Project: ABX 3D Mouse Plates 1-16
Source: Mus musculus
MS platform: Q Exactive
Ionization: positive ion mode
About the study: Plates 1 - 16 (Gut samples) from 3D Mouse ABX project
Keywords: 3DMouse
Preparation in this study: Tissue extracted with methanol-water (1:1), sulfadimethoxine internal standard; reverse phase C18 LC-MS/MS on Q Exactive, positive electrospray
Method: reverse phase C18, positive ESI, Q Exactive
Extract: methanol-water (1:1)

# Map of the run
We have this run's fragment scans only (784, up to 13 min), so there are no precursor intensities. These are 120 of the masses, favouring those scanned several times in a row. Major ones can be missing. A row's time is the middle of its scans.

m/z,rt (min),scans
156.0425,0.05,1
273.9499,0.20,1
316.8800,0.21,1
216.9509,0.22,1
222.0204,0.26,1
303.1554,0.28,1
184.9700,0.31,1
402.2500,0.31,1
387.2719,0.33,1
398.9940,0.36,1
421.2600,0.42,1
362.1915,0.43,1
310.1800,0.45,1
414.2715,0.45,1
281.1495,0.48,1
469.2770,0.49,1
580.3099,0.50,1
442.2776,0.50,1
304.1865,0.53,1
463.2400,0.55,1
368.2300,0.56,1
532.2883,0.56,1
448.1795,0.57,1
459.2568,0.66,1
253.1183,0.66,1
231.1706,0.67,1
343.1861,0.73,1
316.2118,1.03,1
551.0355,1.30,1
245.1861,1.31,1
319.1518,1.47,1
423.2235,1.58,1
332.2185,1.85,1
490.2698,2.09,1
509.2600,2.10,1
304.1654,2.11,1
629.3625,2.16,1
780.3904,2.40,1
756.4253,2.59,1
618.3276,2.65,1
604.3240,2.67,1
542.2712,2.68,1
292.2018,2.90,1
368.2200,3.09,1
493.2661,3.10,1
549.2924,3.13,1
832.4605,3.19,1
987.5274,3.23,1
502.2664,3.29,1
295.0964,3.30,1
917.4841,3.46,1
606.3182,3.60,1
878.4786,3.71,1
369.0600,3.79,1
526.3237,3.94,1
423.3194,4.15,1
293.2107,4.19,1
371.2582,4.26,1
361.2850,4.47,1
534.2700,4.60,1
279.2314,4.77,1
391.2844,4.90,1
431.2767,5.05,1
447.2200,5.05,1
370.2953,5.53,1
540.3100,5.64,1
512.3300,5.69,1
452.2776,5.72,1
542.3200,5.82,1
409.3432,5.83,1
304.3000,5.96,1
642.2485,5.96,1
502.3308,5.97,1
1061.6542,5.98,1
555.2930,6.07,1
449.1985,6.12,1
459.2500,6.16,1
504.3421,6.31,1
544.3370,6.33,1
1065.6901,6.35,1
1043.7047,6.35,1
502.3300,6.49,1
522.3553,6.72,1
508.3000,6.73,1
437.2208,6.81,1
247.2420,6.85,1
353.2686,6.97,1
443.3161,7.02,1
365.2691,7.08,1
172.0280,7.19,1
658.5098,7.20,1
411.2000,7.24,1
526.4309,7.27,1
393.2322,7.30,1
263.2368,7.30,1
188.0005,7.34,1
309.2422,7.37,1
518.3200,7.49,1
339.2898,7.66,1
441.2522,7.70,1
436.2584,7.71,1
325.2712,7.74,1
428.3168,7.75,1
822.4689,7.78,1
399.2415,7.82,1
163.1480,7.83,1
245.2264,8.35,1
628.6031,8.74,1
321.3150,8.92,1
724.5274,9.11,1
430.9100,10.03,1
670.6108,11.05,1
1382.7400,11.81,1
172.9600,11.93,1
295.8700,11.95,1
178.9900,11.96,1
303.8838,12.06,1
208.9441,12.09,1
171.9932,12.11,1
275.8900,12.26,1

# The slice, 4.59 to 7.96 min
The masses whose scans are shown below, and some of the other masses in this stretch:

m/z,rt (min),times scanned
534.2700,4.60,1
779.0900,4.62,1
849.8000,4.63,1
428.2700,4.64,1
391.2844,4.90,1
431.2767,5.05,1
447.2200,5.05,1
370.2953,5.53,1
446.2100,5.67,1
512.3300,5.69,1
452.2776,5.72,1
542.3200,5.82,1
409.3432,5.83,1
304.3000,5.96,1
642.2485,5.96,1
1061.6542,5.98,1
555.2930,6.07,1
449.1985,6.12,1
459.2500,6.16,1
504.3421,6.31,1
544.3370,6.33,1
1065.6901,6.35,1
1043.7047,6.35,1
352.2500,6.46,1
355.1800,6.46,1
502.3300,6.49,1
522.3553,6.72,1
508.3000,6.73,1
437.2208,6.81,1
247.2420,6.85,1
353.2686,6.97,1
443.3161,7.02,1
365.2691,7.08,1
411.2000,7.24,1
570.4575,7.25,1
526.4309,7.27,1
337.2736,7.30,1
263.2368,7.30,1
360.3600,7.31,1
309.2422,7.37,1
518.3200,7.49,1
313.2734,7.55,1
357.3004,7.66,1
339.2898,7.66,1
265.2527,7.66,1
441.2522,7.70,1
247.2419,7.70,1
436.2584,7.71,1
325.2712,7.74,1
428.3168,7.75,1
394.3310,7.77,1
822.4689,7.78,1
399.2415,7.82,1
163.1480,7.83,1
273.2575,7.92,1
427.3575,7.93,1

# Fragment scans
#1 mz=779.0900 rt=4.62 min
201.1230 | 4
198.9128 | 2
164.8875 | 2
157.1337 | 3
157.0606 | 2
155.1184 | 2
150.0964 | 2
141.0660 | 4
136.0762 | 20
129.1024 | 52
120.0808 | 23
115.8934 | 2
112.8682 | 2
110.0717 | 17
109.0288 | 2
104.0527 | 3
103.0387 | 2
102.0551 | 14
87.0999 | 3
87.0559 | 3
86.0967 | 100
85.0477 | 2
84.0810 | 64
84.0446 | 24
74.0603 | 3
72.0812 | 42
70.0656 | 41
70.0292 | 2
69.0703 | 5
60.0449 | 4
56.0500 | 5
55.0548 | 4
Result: Small ions: 136.0762 C8H10NO+, 129.1024 C6H13N2O+, 120.0808 C8H10N+, 102.0551 C4H8NO2+, 86.0967 C5H12N+, 84.0810 C5H10N+, 84.0446 C4H6NO+, 72.0812 C4H10N+, 70.0656 C4H8N+. Commonly read as 136.0762 (tyrosine immonium), 120.0808 (phenylalanine immonium), 86.0967 (leucine or isoleucine immonium), though other structures fit. Formula: undetermined. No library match.

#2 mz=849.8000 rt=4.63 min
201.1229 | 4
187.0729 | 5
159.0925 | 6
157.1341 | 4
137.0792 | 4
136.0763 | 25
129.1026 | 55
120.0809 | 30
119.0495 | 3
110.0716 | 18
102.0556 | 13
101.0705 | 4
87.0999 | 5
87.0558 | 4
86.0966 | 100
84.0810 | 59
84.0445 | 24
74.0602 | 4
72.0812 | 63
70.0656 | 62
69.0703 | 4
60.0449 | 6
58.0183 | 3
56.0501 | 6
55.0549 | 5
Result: Small ions: 159.0925 C10H11N2+, 136.0763 C8H10NO+, 129.1026 C6H13N2O+, 120.0809 C8H10N+, 102.0556 C4H8NO2+, 86.0966 C5H12N+, 84.0810 C5H10N+, 84.0445 C4H6NO+, 72.0812 C4H10N+, 70.0656 C4H8N+, 60.0449 C2H6NO+, 56.0501 C3H6N+, 55.0549 C4H7+. Commonly read as 136.0763 (tyrosine immonium), 120.0809 (phenylalanine immonium), 86.0966 (leucine or isoleucine immonium), though other structures fit. Formula: undetermined. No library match.

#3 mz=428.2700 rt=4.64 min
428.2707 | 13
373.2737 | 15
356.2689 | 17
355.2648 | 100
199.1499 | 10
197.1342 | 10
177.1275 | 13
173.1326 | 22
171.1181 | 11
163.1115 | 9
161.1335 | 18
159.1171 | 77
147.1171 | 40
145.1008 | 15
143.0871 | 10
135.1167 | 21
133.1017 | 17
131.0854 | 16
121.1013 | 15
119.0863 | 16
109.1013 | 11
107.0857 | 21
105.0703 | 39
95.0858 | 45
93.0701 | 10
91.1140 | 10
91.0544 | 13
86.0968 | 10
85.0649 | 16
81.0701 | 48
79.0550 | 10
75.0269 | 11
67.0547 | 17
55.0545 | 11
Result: Small ions: 173.1326 C13H17+, 161.1335 C12H17+, 159.1171 C12H15+, 147.1171 C11H15+, 145.1008 C11H13+, 135.1167 C10H15+, 133.1017 C10H13+, 131.0854 C10H11+, 121.1013 C9H13+, 119.0863 C9H11+, 109.1013 C8H13+, 107.0857 C8H11+, 105.0703 C8H9+, 95.0858 C7H11+, 93.0701 C7H9+, 91.0544 C7H7+, 86.0968 C5H12N+, 85.0649 C5H9O+, 81.0701 C6H9+, 79.0550 C6H7+, 67.0547 C5H7+, 55.0545 C4H7+. Formula: undetermined. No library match.

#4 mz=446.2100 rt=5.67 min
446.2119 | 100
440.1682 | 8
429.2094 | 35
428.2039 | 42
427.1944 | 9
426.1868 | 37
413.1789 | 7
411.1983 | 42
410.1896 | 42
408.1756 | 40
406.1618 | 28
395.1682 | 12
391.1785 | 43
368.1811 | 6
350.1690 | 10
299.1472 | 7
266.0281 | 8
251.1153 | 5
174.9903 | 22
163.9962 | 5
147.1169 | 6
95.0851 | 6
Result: Precursor loses 2 H2O to 410.1896. Small ions: 147.1169 C11H15+, 95.0851 C7H11+. Formula: undetermined. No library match.

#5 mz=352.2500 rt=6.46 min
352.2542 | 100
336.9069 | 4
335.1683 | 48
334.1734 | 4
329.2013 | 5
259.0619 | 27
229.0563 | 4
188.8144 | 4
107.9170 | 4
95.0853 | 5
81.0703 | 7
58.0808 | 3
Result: Small ions: 95.0853 C7H11+, 81.0703 C6H9+. Formula: undetermined. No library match.

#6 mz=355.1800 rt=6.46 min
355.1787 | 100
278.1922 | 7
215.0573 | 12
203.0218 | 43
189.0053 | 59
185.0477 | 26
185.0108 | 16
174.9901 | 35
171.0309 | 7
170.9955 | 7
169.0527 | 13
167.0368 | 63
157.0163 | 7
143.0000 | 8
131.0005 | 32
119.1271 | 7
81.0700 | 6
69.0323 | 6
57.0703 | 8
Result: Small ions: 81.0700 C6H9+, 57.0703 C4H9+. Formula: undetermined. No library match.

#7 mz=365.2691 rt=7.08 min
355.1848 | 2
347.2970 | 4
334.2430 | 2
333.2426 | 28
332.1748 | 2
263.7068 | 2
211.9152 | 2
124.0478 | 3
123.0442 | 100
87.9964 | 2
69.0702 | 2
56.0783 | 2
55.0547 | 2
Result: C22H37O4+; most likely C22H36O4 as [M+H]+. No structure assigned. A better scan would help confirm this. Estimated probability 0.87.
Fragment ions:
333.2426 = C21H33O3+
123.0442 = C7H7O2+

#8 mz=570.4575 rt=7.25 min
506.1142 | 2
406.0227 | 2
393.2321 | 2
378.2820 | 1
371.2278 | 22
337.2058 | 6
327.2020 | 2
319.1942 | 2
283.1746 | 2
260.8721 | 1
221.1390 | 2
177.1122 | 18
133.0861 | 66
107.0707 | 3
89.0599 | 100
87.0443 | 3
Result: C29H64NO9+; most likely C29H60O9 as [M+NH4]+. No structure assigned. Estimated probability 0.96.
Structure candidates for C29H60O9 [M+NH4]+, most likely first:
CCCCCCCCCCCC(C)OCCOCCOCCOCCOCCOCCOCCOCCO 0.26
CCCCCCCCCCCCCOCCOCCOCCOCCOCCOCCOCCOCCO 0.14
CCCCCCCCCCC(CC)OCCOCCOCCOCCOCCOCCOCCOCCO (in silico) 0.04
CCCCCCC(CCCCCC)OCCOCCOCCOCCOCCOCCOCCOCCO (in silico) 0.03
something else 0.53
Fragment ions:
371.2278 = C16H35O9+
177.1122 = C8H17O4+
133.0861 = C6H13O3+
89.0599 = C4H9O2+

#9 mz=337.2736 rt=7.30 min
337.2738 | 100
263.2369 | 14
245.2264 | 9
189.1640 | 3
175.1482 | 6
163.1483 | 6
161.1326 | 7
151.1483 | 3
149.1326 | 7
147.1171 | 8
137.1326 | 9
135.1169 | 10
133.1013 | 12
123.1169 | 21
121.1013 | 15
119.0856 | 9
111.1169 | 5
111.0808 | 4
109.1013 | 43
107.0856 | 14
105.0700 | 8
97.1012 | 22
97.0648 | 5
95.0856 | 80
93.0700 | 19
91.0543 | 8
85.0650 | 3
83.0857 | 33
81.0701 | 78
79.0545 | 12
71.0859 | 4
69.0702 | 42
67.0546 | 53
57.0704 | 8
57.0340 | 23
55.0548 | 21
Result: Ion formula C21H37O3+; adduct and structure open. Estimated probability 1.00.
Fragment ions:
337.2738 = precursor
263.2369 = C18H31O+
245.2264 = C18H29+
175.1482 = C13H19+
163.1483 = C12H19+
161.1326 = C12H17+
151.1483 = C11H19+
149.1326 = C11H17+
147.1171 = C11H15+
137.1326 = C10H17+
135.1169 = C10H15+
133.1013 = C10H13+
123.1169 = C9H15+
121.1013 = C9H13+
119.0856 = C9H11+
111.1169 = C8H15+
111.0808 = C7H11O+
109.1013 = C8H13+
107.0856 = C8H11+
105.0700 = C8H9+
97.1012 = C7H13+
97.0648 = C6H9O+
95.0856 = C7H11+
93.0700 = C7H9+
91.0543 = C7H7+
83.0857 = C6H11+
81.0701 = C6H9+
79.0545 = C6H7+
71.0859 = C5H11+
69.0702 = C5H9+
67.0546 = C5H7+
57.0704 = C4H9+
57.0340 = C3H5O+
55.0548 = C4H7+

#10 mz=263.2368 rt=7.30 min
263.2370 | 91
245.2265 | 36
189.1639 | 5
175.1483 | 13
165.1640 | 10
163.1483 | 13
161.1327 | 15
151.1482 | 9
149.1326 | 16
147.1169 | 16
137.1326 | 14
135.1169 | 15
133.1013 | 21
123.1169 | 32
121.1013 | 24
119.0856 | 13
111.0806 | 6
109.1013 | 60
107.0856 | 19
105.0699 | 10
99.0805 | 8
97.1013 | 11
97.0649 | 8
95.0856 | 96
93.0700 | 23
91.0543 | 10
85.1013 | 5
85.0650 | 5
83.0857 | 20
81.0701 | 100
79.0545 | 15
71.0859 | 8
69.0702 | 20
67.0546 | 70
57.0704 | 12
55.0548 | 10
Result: Ion formula C18H31O+; adduct and structure open. Estimated probability 1.00.
Fragment ions:
263.2370 = precursor
245.2265 = C18H29+
189.1639 = C14H21+
175.1483 = C13H19+
165.1640 = C12H21+
163.1483 = C12H19+
161.1327 = C12H17+
151.1482 = C11H19+
149.1326 = C11H17+
147.1169 = C11H15+
137.1326 = C10H17+
135.1169 = C10H15+
133.1013 = C10H13+
123.1169 = C9H15+
121.1013 = C9H13+
119.0856 = C9H11+
111.0806 = C7H11O+
109.1013 = C8H13+
107.0856 = C8H11+
105.0699 = C8H9+
99.0805 = C6H11O+
97.1013 = C7H13+
97.0649 = C6H9O+
95.0856 = C7H11+
93.0700 = C7H9+
91.0543 = C7H7+
85.1013 = C6H13+
85.0650 = C5H9O+
83.0857 = C6H11+
81.0701 = C6H9+
79.0545 = C6H7+
71.0859 = C5H11+
69.0702 = C5H9+
67.0546 = C5H7+
57.0704 = C4H9+
55.0548 = C4H7+

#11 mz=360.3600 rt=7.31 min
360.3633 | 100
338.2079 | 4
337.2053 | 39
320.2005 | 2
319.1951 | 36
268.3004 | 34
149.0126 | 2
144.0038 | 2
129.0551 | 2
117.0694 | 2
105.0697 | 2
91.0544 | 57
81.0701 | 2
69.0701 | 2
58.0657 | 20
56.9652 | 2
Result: Tentatively Cetalkonium, CCCCCCCCCCCCCCCC[N+](C)(C)Cc1ccccc1 or a related isomer (C25H46N, [M]+). Estimated probability 0.63. Class: Benzene and substituted derivatives.
Fragment ions:
360.3633 = precursor
268.3004 = C18H38N+
91.0544 = C7H7+
81.0701 = C6H9+
58.0657 = C3H8N+

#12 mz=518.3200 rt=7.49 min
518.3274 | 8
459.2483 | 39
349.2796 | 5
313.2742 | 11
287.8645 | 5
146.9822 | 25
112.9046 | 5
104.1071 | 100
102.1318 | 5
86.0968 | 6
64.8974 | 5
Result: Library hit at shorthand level: LPC 16:0 | C24H50NO7P | [M+Na]+. Branching and the place of the chain on the backbone are not determined.
Fragment ions:
518.3274 = precursor
459.2483 = C21H41NaO7P+
313.2742 = C19H37O3+
146.9822 = C2H5NaO4P+
104.1071 = C5H14NO+
86.0968 = C5H12N+

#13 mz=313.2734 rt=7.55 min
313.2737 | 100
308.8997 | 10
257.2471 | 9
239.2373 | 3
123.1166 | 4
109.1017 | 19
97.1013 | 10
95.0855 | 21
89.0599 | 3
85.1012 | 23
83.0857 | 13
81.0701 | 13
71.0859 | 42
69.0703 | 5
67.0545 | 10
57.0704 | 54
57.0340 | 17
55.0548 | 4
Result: Ion formula C19H37O3+; adduct and structure open. May be an in-source fragment. Estimated probability 1.00.
Fragment ions:
313.2737 = precursor
257.2471 = C16H33O2+
239.2373 = C16H31O+
123.1166 = C9H15+
109.1017 = C8H13+
97.1013 = C7H13+
95.0855 = C7H11+
85.1012 = C6H13+
83.0857 = C6H11+
81.0701 = C6H9+
71.0859 = C5H11+
69.0703 = C5H9+
67.0545 = C5H7+
57.0704 = C4H9+
57.0340 = C3H5O+
55.0548 = C4H7+

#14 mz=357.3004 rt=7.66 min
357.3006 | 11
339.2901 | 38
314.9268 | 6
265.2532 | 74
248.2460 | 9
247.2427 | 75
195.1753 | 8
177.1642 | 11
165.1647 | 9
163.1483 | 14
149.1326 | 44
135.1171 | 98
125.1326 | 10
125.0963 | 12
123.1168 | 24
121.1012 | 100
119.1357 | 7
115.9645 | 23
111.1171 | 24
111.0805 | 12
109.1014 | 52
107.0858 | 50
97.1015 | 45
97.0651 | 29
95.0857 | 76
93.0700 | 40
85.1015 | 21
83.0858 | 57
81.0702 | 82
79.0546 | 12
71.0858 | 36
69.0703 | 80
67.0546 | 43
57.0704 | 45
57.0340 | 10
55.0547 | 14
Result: Tentatively the lipid MG 18:1 (C21H40O4, [M+H]+). Estimated probability 0.51.
Fragment ions:
357.3006 = precursor
339.2901 = C21H39O3+
265.2532 = C18H33O+
247.2427 = C18H31+
195.1753 = C13H23O+
177.1642 = C13H21+
165.1647 = C12H21+
163.1483 = C12H19+
149.1326 = C11H17+
135.1171 = C10H15+
125.1326 = C9H17+
125.0963 = C8H13O+
123.1168 = C9H15+
121.1012 = C9H13+
111.1171 = C8H15+
111.0805 = C7H11O+
109.1014 = C8H13+
107.0858 = C8H11+
97.1015 = C7H13+
97.0651 = C6H9O+
95.0857 = C7H11+
93.0700 = C7H9+
85.1015 = C6H13+
83.0858 = C6H11+
81.0702 = C6H9+
79.0546 = C6H7+
71.0858 = C5H11+
69.0703 = C5H9+
67.0546 = C5H7+
57.0704 = C4H9+
57.0340 = C3H5O+
55.0547 = C4H7+

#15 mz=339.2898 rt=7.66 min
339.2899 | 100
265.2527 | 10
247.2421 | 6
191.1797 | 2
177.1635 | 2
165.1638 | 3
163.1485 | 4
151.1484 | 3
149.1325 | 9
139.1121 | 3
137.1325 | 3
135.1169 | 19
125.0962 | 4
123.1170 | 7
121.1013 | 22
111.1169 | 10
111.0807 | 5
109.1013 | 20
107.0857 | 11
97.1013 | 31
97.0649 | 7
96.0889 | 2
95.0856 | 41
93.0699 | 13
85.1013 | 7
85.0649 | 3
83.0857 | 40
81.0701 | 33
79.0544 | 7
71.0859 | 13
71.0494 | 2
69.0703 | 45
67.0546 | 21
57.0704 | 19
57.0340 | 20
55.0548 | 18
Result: Appears at about the same time as scan 14, and together they fit one molecule, C21H40O4, as [M+H]+ there and [M+H-H2O]+ here. So this ion is probably C21H39O3+.
Fragment ions:
339.2899 = precursor
265.2527 = C18H33O+
247.2421 = C18H31+
191.1797 = C14H23+
177.1635 = C13H21+
165.1638 = C12H21+
163.1485 = C12H19+
151.1484 = C11H19+
149.1325 = C11H17+
139.1121 = C9H15O+
137.1325 = C10H17+
135.1169 = C10H15+
125.0962 = C8H13O+
123.1170 = C9H15+
121.1013 = C9H13+
111.1169 = C8H15+
111.0807 = C7H11O+
109.1013 = C8H13+
107.0857 = C8H11+
97.1013 = C7H13+
97.0649 = C6H9O+
95.0856 = C7H11+
93.0699 = C7H9+
85.1013 = C6H13+
85.0649 = C5H9O+
83.0857 = C6H11+
81.0701 = C6H9+
79.0544 = C6H7+
71.0859 = C5H11+
71.0494 = C4H7O+
69.0703 = C5H9+
67.0546 = C5H7+
57.0704 = C4H9+
57.0340 = C3H5O+
55.0548 = C4H7+

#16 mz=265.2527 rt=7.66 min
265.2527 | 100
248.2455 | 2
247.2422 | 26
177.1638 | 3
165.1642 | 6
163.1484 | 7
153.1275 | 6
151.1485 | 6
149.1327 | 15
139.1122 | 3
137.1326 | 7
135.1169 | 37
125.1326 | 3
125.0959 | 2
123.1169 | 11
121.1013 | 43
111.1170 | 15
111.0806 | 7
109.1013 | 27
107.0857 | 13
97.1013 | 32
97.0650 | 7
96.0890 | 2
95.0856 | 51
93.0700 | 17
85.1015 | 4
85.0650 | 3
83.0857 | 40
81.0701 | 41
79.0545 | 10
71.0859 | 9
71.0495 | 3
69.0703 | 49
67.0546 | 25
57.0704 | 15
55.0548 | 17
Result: Ion formula C18H33O+; adduct and structure open. Estimated probability 1.00.
Fragment ions:
265.2527 = precursor
247.2422 = C18H31+
177.1638 = C13H21+
165.1642 = C12H21+
163.1484 = C12H19+
153.1275 = C10H17O+
151.1485 = C11H19+
149.1327 = C11H17+
139.1122 = C9H15O+
137.1326 = C10H17+
135.1169 = C10H15+
125.1326 = C9H17+
125.0959 = C8H13O+
123.1169 = C9H15+
121.1013 = C9H13+
111.1170 = C8H15+
111.0806 = C7H11O+
109.1013 = C8H13+
107.0857 = C8H11+
97.1013 = C7H13+
97.0650 = C6H9O+
95.0856 = C7H11+
93.0700 = C7H9+
85.1015 = C6H13+
85.0650 = C5H9O+
83.0857 = C6H11+
81.0701 = C6H9+
79.0545 = C6H7+
71.0859 = C5H11+
71.0495 = C4H7O+
69.0703 = C5H9+
67.0546 = C5H7+
57.0704 = C4H9+
55.0548 = C4H7+

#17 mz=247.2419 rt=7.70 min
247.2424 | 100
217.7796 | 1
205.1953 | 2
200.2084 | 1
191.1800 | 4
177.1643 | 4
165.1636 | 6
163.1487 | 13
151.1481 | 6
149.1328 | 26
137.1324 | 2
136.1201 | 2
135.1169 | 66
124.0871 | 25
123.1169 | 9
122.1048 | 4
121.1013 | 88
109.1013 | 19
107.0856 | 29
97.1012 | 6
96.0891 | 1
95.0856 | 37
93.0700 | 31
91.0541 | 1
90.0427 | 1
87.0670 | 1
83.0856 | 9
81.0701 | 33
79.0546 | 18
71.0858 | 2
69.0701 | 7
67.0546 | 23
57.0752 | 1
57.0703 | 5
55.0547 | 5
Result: Ion formula C18H31+; adduct and structure open. Estimated probability 1.00.
Fragment ions:
247.2424 = precursor
191.1800 = C14H23+
177.1643 = C13H21+
165.1636 = C12H21+
163.1487 = C12H19+
151.1481 = C11H19+
149.1328 = C11H17+
135.1169 = C10H15+
123.1169 = C9H15+
121.1013 = C9H13+
109.1013 = C8H13+
107.0856 = C8H11+
97.1012 = C7H13+
95.0856 = C7H11+
93.0700 = C7H9+
83.0856 = C6H11+
81.0701 = C6H9+
79.0546 = C6H7+
69.0701 = C5H9+
67.0546 = C5H7+
57.0703 = C4H9+
55.0547 = C4H7+

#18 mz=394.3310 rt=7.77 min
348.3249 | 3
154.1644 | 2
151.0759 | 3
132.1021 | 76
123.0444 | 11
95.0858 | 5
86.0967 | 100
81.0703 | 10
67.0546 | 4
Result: C24H43NO3, seen as [M+H]+: FA 18:2 amide of leucine.
Fragment ions:
132.1021 = C6H14NO2+
123.0444 = C7H7O2+
95.0858 = C7H11+
86.0967 = C5H12N+
81.0703 = C6H9+
67.0546 = C5H7+

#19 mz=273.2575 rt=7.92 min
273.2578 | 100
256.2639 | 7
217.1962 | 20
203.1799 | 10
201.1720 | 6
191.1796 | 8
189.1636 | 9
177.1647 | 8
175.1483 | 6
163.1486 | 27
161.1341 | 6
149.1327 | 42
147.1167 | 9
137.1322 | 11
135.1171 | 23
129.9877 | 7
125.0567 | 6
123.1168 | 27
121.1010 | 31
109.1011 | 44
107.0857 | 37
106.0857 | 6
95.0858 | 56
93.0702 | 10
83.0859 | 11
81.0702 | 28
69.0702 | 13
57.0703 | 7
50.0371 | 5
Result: Ion formula C20H33+; adduct and structure open. Estimated probability 1.00.
Fragment ions:
273.2578 = precursor
217.1962 = C16H25+
203.1799 = C15H23+
191.1796 = C14H23+
189.1636 = C14H21+
177.1647 = C13H21+
175.1483 = C13H19+
163.1486 = C12H19+
149.1327 = C11H17+
147.1167 = C11H15+
137.1322 = C10H17+
135.1171 = C10H15+
123.1168 = C9H15+
121.1010 = C9H13+
109.1011 = C8H13+
107.0857 = C8H11+
95.0858 = C7H11+
93.0702 = C7H9+
83.0859 = C6H11+
81.0702 = C6H9+
69.0702 = C5H9+
57.0703 = C4H9+

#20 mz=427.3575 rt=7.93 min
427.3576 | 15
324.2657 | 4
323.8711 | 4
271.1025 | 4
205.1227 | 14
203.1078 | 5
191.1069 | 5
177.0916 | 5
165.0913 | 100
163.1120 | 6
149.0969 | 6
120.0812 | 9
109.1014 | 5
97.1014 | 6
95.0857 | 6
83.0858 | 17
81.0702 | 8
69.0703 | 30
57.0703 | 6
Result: Ion formula C29H47O2+; adduct and structure open. Estimated probability 0.99. Class: Prenol lipids.
Fragment ions:
427.3576 = precursor
205.1227 = C13H17O2+
203.1078 = C13H15O2+
191.1069 = C12H15O2+
177.0916 = C11H13O2+
165.0913 = C10H13O2+
163.1120 = C11H15O+
149.0969 = C10H13O+
109.1014 = C8H13+
97.1014 = C7H13+
95.0857 = C7H11+
83.0858 = C6H11+
81.0702 = C6H9+
69.0703 = C5H9+
57.0703 = C4H9+

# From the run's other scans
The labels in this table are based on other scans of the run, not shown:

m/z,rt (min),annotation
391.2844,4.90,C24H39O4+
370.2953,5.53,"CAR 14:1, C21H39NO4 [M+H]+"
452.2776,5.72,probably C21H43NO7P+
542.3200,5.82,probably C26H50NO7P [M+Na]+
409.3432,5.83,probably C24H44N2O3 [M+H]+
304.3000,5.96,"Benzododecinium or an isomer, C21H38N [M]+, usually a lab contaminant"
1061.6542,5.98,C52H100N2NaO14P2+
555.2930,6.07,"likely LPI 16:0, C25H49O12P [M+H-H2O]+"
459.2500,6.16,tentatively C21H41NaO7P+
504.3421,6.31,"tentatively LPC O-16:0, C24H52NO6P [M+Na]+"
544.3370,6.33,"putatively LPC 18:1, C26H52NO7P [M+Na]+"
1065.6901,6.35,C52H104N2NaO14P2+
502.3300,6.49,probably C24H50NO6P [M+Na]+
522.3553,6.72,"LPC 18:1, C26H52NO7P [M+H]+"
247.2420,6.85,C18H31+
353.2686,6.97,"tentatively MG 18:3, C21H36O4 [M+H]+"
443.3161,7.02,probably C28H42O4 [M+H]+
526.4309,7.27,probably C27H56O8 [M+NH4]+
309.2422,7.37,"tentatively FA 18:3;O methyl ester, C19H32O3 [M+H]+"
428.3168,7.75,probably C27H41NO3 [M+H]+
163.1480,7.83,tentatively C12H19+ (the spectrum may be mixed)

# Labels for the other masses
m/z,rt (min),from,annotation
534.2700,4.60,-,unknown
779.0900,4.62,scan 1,unknown
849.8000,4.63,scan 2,unknown
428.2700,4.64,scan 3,unknown
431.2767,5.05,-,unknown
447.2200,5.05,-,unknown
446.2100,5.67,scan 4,unknown
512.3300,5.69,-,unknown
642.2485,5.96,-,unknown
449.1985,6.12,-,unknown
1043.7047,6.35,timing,probably [2M+H]+ of the molecule that gives 544.3370 (putatively LPC 18:1)
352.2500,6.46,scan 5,unknown
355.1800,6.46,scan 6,unknown
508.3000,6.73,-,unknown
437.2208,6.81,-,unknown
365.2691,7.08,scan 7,probably C22H36O4 [M+H]+
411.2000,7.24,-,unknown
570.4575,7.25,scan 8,probably C29H60O9 [M+NH4]+
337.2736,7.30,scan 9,C21H37O3+
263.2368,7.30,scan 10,C18H31O+
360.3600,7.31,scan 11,"tentatively Cetalkonium or an isomer, C25H46N [M]+, usually a lab contaminant"
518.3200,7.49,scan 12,"putatively LPC 16:0, C24H50NO7P [M+Na]+"
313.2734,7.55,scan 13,C19H37O3+
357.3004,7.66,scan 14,"tentatively MG 18:1, C21H40O4 [M+H]+"
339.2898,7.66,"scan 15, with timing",probably [M+H-H2O]+ of the molecule that gives 357.3004 (tentatively MG 18:1)
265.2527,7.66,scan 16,C18H33O+
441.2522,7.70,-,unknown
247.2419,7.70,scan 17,C18H31+
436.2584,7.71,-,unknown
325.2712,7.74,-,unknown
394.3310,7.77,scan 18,"putatively FA 18:2 amide of leucine, C24H43NO3 [M+H]+"
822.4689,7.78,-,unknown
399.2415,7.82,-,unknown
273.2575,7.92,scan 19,C20H33+
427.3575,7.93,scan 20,C29H47O2+

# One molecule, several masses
- At 6.33 min, 2 masses probably come from one molecule, putatively LPC 18:1 (C26H52NO7P): 544.3370 [M+Na]+ and 1043.7047 [2M+H]+.
- At 7.66 min, 2 masses probably come from one molecule, tentatively MG 18:1 (C21H40O4): 357.3004 [M+H]+ and 339.2898 [M+H-H2O]+.